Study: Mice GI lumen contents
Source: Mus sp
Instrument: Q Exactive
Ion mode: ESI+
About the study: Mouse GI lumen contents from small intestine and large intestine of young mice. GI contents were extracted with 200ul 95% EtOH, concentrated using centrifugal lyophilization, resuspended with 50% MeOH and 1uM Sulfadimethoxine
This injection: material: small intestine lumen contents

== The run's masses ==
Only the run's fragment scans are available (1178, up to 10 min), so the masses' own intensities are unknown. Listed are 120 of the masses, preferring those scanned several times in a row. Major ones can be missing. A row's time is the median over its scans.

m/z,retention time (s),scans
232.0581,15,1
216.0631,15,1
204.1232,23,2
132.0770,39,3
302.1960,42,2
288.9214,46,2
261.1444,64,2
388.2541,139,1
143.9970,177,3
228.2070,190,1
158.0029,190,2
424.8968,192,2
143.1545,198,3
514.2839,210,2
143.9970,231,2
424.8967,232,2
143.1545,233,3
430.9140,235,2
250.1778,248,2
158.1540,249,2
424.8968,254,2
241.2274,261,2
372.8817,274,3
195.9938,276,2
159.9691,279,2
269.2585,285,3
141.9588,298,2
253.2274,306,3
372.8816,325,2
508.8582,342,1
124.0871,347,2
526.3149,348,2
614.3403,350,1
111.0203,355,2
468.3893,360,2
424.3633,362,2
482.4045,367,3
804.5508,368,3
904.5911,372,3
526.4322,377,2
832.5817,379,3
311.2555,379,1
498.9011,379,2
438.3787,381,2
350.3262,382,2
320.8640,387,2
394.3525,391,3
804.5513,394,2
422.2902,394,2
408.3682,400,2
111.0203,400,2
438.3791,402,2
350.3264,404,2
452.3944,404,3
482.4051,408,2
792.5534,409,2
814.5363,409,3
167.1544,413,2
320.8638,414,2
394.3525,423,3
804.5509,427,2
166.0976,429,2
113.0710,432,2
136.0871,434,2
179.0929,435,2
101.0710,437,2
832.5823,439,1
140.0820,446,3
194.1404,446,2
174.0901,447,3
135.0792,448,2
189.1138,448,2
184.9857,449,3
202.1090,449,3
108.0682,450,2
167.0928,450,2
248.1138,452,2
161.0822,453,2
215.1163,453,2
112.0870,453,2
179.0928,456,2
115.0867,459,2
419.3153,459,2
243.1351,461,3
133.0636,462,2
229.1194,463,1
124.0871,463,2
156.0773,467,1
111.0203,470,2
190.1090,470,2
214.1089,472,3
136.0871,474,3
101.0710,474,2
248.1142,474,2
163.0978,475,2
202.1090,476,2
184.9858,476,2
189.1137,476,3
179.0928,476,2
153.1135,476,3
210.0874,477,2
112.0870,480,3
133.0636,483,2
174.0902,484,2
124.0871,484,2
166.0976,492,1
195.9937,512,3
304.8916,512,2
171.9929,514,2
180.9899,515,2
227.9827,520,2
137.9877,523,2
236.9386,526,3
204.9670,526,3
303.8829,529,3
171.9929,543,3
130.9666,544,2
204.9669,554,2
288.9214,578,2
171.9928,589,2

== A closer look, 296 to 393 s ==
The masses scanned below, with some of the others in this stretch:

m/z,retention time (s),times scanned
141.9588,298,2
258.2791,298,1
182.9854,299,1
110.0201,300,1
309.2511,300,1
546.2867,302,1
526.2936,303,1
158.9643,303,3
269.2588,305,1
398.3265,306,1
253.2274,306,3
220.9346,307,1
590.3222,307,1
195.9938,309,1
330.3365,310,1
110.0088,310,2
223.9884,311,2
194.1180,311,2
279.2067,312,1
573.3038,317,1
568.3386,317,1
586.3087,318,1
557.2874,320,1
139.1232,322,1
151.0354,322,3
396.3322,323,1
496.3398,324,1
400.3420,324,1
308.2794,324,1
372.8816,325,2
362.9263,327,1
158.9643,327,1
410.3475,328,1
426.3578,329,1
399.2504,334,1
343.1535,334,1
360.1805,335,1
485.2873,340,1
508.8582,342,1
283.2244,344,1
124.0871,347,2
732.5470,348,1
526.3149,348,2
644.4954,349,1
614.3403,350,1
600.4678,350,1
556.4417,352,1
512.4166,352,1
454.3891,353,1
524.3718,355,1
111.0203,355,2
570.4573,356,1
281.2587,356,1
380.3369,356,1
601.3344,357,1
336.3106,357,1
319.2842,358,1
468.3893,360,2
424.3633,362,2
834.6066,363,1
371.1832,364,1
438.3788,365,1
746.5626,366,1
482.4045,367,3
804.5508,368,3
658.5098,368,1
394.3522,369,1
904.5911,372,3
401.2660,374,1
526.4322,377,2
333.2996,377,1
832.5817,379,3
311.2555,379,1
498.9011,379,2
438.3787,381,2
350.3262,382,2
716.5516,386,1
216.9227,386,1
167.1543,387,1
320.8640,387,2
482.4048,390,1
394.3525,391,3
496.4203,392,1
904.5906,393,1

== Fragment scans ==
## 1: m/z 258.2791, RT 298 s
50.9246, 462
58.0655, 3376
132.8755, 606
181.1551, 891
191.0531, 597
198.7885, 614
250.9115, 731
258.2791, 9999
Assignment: Ion formula probably C16H36NO+.

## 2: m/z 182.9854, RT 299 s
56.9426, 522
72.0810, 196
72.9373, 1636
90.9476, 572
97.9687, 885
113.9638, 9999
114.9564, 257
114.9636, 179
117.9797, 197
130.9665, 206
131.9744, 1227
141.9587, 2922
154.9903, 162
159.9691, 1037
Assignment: Reads as inorganic or metal-containing ion. Confidence 0.80.

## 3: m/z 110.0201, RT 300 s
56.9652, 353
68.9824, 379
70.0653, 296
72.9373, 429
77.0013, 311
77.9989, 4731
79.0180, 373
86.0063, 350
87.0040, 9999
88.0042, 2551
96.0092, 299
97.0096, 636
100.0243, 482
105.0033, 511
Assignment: Reads as inorganic or metal-containing ion. Confidence 0.91.

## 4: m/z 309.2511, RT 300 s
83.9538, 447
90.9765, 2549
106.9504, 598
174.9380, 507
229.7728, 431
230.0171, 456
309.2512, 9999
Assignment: Ion formula probably C16H34N2NaO2+. Another ion of the same compound would help confirm this.

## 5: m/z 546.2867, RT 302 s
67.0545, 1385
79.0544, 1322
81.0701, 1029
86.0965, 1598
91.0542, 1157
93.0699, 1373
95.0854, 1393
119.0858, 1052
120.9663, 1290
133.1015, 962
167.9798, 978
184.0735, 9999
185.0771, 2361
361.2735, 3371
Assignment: Low-mass fragments fit 95.0854 C7H11+, 93.0699 C7H9+, 86.0965 C5H12N+, 79.0544 C6H7+, 67.0545 C5H7+.

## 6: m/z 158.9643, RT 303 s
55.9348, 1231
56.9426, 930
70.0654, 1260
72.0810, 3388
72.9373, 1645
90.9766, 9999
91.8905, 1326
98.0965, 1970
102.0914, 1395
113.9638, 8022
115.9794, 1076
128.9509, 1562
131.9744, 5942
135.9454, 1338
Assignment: Reads as salt cluster ion. Confidence 0.80.

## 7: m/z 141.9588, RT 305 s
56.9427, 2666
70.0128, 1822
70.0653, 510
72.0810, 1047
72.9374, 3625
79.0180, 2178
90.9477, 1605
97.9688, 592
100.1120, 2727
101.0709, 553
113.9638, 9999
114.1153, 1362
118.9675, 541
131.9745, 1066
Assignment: Reads as inorganic or metal-containing ion. Confidence 0.80.

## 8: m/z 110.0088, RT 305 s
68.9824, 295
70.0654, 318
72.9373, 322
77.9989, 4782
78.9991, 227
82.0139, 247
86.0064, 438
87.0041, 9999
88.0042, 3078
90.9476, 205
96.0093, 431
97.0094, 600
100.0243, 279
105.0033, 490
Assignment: Likely magnesium adduct ion: MgC3H4NO2+. Confidence 0.94.

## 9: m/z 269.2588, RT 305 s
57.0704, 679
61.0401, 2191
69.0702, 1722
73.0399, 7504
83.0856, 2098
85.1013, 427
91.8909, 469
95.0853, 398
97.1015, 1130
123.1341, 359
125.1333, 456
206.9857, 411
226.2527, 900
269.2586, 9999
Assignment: Peaks explained: 97.1015 C7H13+, 83.0856 C6H11+, 73.0399 C2H5N2O+, 69.0702 C5H9+. Likely formula C16H32N2O ([M+H]+, ion C16H33N2O+). Confidence 0.81.

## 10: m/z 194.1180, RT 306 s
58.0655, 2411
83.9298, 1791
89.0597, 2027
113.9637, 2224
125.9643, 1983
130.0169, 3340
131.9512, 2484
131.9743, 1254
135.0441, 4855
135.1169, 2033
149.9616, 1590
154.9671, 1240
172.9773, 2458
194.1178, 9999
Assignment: Neutral losses: C3H9N to 135.0441. Assigned product ions: 135.0441 C8H7O2+, 58.0655 C3H8N+. Ion formula probably C11H16NO2+.

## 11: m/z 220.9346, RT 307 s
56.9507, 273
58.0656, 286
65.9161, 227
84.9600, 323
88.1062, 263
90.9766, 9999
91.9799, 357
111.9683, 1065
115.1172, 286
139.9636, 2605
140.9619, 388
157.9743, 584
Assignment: Reads as inorganic or metal-containing ion. Confidence 0.80.

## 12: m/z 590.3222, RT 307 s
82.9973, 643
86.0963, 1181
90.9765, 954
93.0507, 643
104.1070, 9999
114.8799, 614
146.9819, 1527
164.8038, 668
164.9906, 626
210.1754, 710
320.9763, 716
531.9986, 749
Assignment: Assigned ions: 146.9819 C2H5NaO4P+, 104.1070 C5H14NO+, 86.0963 C5H12N+. A weak lead: LPC 22:6, C30H50NO7P, [M+Na]+. Confidence 0.57.

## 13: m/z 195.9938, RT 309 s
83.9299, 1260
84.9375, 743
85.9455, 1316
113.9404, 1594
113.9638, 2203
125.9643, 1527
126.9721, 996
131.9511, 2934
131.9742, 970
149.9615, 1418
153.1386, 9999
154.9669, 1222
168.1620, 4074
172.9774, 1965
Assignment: Reads as inorganic or metal-containing ion. Confidence 0.80.

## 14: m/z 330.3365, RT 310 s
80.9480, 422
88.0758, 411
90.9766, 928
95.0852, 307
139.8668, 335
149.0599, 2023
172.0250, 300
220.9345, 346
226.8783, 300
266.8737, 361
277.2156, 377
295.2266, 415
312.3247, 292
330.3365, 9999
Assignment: Composition C20H44NO2+; not identified further.

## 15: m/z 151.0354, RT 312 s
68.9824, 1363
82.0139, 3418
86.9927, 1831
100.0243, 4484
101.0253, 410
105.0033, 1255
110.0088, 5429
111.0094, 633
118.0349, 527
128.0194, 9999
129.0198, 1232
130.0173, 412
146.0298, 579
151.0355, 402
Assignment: Likely magnesium adduct ion: MgC5H7N2O2+. Confidence 0.79.

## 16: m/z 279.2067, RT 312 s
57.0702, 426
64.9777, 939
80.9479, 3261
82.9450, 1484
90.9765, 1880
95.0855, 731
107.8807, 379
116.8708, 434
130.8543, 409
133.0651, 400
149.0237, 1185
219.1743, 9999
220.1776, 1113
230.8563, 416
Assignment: Likely formula C16H26N2O2 ([M+H]+, ion C16H27N2O2+). Confidence 0.91. Likely class: Benzene and substituted derivatives. This scan alone may not settle the call.
Structure candidates for C16H26N2O2 [M+H]+, most likely first:
  (3,5-ditert-butyl-4-hydroxyphenyl)methylurea, CC(C)(C)c1cc(CNC(N)=O)cc(C(C)(C)C)c1O 18%
  CN(Cc1cc(C(C)(C)C)c(O)c(C(C)(C)C)c1)N=O (in silico) 4%
  something else 78%

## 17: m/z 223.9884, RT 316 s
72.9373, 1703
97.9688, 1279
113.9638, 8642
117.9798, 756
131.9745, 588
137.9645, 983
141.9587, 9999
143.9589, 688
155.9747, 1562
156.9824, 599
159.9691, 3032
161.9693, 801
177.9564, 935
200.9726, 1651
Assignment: Reads as inorganic or metal-containing ion. Confidence 0.80.

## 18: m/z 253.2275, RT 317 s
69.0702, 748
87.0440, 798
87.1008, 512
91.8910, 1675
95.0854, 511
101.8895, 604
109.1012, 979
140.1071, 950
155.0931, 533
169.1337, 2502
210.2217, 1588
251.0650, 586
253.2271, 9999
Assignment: Fragment formulas: 210.2217 C14H28N+, 169.1337 C9H17N2O+, 109.1012 C8H13+. Composition C15H29N2O+; not identified further. Confidence 0.93.

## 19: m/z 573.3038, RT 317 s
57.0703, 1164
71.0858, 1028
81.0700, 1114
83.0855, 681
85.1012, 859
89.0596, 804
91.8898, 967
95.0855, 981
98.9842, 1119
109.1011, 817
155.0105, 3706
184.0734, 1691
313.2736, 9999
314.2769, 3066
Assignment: Fragment formulas: 313.2736 C19H37O3+, 155.0105 C3H8O5P+, 98.9842 H4O4P+, 57.0703 C4H9+. Probably LPI 16:0, C25H49O12P, as [M+H]+. Confidence 0.77.

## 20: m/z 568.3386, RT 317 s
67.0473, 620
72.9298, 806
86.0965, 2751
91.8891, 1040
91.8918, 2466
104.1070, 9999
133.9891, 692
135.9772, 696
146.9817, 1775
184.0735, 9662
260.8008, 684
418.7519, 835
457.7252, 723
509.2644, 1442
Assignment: Neutral losses: C3H9N to 509.2644. Ion formula probably C28H52NNaO7P+. Confidence 0.77. Likely class: Glycerophospholipids.

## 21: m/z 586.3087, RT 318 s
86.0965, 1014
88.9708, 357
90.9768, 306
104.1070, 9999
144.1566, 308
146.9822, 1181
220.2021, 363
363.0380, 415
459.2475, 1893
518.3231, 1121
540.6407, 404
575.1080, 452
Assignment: Low-mass fragments fit 104.1070 C5H14NO+, 86.0965 C5H12N+. Possible markers: 104.1070 (choline).

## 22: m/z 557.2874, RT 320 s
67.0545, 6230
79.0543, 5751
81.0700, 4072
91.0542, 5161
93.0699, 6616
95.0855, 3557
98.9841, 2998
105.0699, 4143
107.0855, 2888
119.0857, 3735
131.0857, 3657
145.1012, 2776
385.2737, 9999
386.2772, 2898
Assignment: Fragments: 385.2737 C25H37O3+, 93.0699 C7H9+, 79.0543 C6H7+, 67.0545 C5H7+. A weak lead: LPG 22:6, C28H45O9P, [M+H]+. Confidence 0.64.

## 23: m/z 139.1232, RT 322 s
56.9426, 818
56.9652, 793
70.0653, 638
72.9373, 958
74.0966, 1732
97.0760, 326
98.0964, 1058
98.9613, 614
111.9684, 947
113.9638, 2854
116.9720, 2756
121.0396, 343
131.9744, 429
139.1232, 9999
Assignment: Neutral losses: C3H6 to 97.0760. Ion formula probably C8H15N2+. The call may need more than this one scan.

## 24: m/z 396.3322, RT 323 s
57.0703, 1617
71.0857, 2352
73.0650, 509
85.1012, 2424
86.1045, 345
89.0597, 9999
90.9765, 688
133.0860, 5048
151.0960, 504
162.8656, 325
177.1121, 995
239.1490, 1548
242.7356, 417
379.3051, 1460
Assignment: Neutral losses: NH3 to 379.3051. Tentatively 2-[2-[2-[2-(2-decoxyethoxy)ethoxy]ethoxy]ethoxy]ethanol, CCCCCCCCCCOCCOCCOCCOCCOCCO or a related isomer (C20H42O6, [M+NH4]+). Confidence 0.52. Likely class: Organooxygen compounds.

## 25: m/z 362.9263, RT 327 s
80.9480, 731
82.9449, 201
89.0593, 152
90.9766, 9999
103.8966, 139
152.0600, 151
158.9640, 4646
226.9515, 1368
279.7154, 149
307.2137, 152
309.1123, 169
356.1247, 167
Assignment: Reads as salt cluster ion. Confidence 0.94.

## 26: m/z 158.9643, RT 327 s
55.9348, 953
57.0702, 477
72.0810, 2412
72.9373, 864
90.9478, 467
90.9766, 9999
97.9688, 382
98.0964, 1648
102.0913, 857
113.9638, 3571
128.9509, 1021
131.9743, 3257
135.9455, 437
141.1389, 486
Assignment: Reads as salt cluster ion. Confidence 0.80.

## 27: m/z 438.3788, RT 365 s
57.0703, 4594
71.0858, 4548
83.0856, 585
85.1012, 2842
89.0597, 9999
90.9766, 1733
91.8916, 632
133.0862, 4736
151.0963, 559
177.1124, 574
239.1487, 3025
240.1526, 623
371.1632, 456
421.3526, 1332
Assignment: Assigned ions: 71.0858 C5H11+, 57.0703 C4H9+. Likely formula C23H48O6 ([M+NH4]+, ion C23H52NO6+). Confidence 0.96. Likely class: Organooxygen compounds.

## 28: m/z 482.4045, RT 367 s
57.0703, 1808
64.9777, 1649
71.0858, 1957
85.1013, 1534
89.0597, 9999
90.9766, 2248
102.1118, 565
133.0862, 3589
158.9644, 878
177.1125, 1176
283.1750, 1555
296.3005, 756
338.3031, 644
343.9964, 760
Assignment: Likely formula C25H52O7 ([M+NH4]+, ion C25H56NO7+). Confidence 0.94. Likely class: Organooxygen compounds.

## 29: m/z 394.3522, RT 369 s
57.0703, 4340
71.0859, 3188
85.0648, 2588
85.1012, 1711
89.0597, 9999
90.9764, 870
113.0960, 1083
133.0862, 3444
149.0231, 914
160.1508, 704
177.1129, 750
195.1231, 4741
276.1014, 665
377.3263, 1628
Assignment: Peaks explained: 195.1231 C8H19O5+, 57.0703 C4H9+. Likely formula C21H44O5 ([M+NH4]+, ion C21H48NO5+). Confidence 0.95. Likely class: Organooxygen compounds.

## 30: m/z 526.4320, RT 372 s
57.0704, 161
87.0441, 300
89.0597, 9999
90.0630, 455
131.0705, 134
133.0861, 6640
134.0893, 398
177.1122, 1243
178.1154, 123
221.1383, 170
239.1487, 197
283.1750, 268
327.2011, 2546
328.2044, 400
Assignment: Likely formula C27H56O8 ([M+NH4]+, ion C27H60NO8+). Confidence 0.99. Likely class: Organooxygen compounds.
Structure candidates for C27H56O8 [M+NH4]+, most likely first:
  CCCCCCCCCCCCCOCCOCCOCCOCCOCCOCCOCCO 19%
  CCCCCCCCCCCC(C)OCCOCCOCCOCCOCCOCCOCCO (in silico) 10%
  something else 71%

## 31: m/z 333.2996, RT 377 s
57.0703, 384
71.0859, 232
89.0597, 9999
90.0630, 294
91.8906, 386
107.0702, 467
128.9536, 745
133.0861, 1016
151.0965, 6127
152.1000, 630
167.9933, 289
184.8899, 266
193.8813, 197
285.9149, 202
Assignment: Fragments: 151.0965 C6H15O4+, 107.0702 C4H11O3+. Likely 2-[2-(2-tridecoxyethoxy)ethoxy]ethanol, CCCCCCCCCCCCCOCCOCCOCCO or a close isomer (C19H40O4, [M+H]+). Confidence 0.70. Likely class: Organooxygen compounds.

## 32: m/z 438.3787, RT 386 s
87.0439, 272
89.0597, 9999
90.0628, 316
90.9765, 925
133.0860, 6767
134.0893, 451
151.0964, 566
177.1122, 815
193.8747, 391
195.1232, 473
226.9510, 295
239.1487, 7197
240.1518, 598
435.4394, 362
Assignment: Fragment formulas: 239.1487 C10H23O6+, 195.1232 C8H19O5+, 151.0964 C6H15O4+. Likely formula C23H48O6 ([M+NH4]+, ion C23H52NO6+). Confidence 0.90. Likely class: Organooxygen compounds.
Structure candidates for C23H48O6 [M+NH4]+, most likely first:
  2-[2-[2-[2-(2-tridecoxyethoxy)ethoxy]ethoxy]ethoxy]ethanol, CCCCCCCCCCCCCOCCOCCOCCOCCOCCO 13%
  CCCCCCCCCCCC(C)OCCOCCOCCOCCOCCO (in silico) 8%
  CCCCCCCC(CCCCC)OCCOCCOCCOCCOCCO 3%
  something else 76%

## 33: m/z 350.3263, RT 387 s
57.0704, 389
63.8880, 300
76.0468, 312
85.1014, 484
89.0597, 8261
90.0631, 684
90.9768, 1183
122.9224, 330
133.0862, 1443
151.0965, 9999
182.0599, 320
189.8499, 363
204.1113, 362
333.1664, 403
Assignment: Appears at about the same time as scan 31, and together they fit one molecule, C19H40O4, as [M+H]+ there and [M+NH4]+ here. The ion is then C19H44NO4+.
Structure candidates for C19H40O4 [M+NH4]+, most likely first:
  2-[2-(2-tridecoxyethoxy)ethoxy]ethanol, CCCCCCCCCCCCCOCCOCCOCCO 50%
  2-[2-(2-tridecan-2-yloxyethoxy)ethoxy]ethanol, CCCCCCCCCCCC(C)OCCOCCOCCO 9%
  something else 41%

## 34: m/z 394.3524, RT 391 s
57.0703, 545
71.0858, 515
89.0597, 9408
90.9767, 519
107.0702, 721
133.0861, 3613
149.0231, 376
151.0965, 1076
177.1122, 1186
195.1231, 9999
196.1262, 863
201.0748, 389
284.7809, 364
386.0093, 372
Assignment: Fragment formulas: 195.1231 C8H19O5+, 151.0965 C6H15O4+. Likely formula C21H44O5 ([M+NH4]+, ion C21H48NO5+). Confidence 0.98. Likely class: Organooxygen compounds.
Structure candidates for C21H44O5 [M+NH4]+, most likely first:
  2-[2-[2-(2-tridecoxyethoxy)ethoxy]ethoxy]ethanol, CCCCCCCCCCCCCOCCOCCOCCOCCO 13%
  2-[2-[2-(2-tridecan-7-yloxyethoxy)ethoxy]ethoxy]ethanol, CCCCCCC(CCCCCC)OCCOCCOCCOCCO 6%
  CCCCCCCCCCCC(C)OCCOCCOCCOCCO (in silico) 4%
  something else 77%

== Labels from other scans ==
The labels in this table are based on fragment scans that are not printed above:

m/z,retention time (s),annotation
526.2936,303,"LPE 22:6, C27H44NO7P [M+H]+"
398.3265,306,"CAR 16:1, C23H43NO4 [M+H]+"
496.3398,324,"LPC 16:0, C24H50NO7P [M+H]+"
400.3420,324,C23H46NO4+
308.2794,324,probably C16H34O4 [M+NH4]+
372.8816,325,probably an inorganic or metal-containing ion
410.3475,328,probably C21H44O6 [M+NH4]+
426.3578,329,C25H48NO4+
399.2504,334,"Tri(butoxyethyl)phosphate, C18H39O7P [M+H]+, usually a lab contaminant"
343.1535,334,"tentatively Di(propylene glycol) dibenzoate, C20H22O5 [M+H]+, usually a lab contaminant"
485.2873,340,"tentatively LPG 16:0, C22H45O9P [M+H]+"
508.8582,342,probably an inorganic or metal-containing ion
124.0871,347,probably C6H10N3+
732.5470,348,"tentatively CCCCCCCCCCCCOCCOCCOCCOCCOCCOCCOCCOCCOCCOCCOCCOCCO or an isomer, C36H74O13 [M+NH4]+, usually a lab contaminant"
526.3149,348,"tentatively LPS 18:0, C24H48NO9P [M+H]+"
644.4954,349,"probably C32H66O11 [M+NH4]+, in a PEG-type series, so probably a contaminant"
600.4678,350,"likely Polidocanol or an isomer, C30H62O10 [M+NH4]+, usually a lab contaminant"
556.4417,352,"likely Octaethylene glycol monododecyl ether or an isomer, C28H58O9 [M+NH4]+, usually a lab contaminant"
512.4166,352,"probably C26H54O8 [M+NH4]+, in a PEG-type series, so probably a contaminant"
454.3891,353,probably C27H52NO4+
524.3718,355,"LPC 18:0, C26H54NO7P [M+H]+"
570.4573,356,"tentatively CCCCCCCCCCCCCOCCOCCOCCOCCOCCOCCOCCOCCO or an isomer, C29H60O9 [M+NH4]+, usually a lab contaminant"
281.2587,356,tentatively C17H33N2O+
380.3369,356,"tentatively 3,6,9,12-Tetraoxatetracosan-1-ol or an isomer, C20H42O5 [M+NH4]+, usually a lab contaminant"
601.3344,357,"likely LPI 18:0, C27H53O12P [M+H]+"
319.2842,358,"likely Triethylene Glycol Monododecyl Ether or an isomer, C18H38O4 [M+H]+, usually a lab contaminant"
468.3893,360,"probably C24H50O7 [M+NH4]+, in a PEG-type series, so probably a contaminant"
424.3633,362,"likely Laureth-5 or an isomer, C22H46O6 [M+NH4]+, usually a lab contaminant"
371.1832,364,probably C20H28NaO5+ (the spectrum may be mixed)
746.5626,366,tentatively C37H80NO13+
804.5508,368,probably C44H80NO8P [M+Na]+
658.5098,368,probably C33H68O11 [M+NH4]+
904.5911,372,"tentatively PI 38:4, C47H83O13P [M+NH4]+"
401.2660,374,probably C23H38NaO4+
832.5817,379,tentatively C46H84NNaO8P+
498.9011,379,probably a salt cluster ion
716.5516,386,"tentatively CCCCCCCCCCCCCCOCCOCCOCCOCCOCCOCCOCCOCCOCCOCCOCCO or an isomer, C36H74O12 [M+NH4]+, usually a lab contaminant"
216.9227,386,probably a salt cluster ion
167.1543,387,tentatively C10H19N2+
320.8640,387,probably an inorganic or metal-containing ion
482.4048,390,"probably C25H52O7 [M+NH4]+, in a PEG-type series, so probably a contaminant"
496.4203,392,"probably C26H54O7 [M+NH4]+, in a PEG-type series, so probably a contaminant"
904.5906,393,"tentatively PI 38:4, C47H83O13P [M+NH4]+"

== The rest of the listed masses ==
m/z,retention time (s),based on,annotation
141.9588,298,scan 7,probably an inorganic or metal-containing ion
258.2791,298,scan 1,tentatively C16H36NO+
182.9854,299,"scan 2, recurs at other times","probably an inorganic or metal-containing ion (perhaps background, or a peak's tail)"
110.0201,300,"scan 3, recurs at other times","probably an inorganic or metal-containing ion (perhaps background, or a peak's tail)"
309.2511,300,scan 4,tentatively C16H34N2NaO2+
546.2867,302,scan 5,not assigned
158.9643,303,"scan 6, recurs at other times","probably a salt cluster ion (perhaps background, or a peak's tail)"
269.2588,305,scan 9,probably C16H32N2O [M+H]+
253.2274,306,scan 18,C15H29N2O+
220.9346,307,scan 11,probably an inorganic or metal-containing ion
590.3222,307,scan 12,"tentatively LPC 22:6, C30H50NO7P [M+Na]+"
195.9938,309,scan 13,probably an inorganic or metal-containing ion
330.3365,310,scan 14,probably C20H44NO2+
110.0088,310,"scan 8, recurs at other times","probably a magnesium adduct ion (perhaps background, or a peak's tail)"
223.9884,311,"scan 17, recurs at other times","probably an inorganic or metal-containing ion (perhaps background, or a peak's tail)"
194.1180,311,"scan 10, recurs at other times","tentatively C11H16NO2+ (perhaps background, or a peak's tail)"
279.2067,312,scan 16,probably C16H26N2O2 [M+H]+
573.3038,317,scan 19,"likely LPI 16:0, C25H49O12P [M+H]+"
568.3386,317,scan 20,tentatively C28H52NNaO7P+
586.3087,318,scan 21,not assigned
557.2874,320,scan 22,"tentatively LPG 22:6, C28H45O9P [M+H]+"
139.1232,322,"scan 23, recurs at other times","tentatively C8H15N2+ (perhaps background, or a peak's tail)"
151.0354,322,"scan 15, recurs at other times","probably a magnesium adduct ion (perhaps background, or a peak's tail)"
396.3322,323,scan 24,"tentatively 2-[2-[2-[2-(2-decoxyethoxy)ethoxy]ethoxy]ethoxy]ethanol or an isomer, C20H42O6 [M+NH4]+, usually a lab contaminant"
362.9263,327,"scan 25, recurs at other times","probably a salt cluster ion (perhaps background, or a peak's tail)"
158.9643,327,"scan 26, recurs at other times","probably a salt cluster ion (perhaps background, or a peak's tail)"
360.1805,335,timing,"probably [M+NH4]+ of the molecule that gives 343.1535 (tentatively Di(propylene glycol) dibenzoate), usually a lab contaminant"
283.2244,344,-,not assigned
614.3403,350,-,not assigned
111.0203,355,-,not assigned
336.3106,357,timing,"probably [M+NH4]+ of the molecule that gives 319.2842 (likely Triethylene Glycol Monododecyl Ether or an isomer), usually a lab contaminant"
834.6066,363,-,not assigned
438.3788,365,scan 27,"probably C23H48O6 [M+NH4]+, in a PEG-type series, so probably a contaminant"
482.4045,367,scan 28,"probably C25H52O7 [M+NH4]+, in a PEG-type series, so probably a contaminant"
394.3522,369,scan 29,"probably C21H44O5 [M+NH4]+, in a PEG-type series, so probably a contaminant"
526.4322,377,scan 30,"probably C27H56O8 [M+NH4]+, in a PEG-type series, so probably a contaminant"
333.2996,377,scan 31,"likely 2-[2-(2-tridecoxyethoxy)ethoxy]ethanol or an isomer, C19H40O4 [M+H]+, usually a lab contaminant"
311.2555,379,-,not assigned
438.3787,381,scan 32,"probably C23H48O6 [M+NH4]+, in a PEG-type series, so probably a contaminant"
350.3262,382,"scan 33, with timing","probably [M+NH4]+ of the molecule that gives 333.2996 (likely 2-[2-(2-tridecoxyethoxy)ethoxy]ethanol or an isomer), usually a lab contaminant"
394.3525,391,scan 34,"probably C21H44O5 [M+NH4]+, in a PEG-type series, so probably a contaminant"

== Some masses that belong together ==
- At 334 s, 2 masses probably come from one molecule, tentatively Di(propylene glycol) dibenzoate (C20H22O5), usually a lab contaminant: 343.1535 [M+H]+ and 360.1805 [M+NH4]+.
- At 358 s, 2 masses probably come from one molecule, likely Triethylene Glycol Monododecyl Ether or an isomer (C18H38O4), usually a lab contaminant: 319.2842 [M+H]+ and 336.3106 [M+NH4]+.
- At 377 s, 2 masses probably come from one molecule, likely 2-[2-(2-tridecoxyethoxy)ethoxy]ethanol or an isomer (C19H40O4), usually a lab contaminant: 333.2996 [M+H]+ and 350.3262 [M+NH4]+.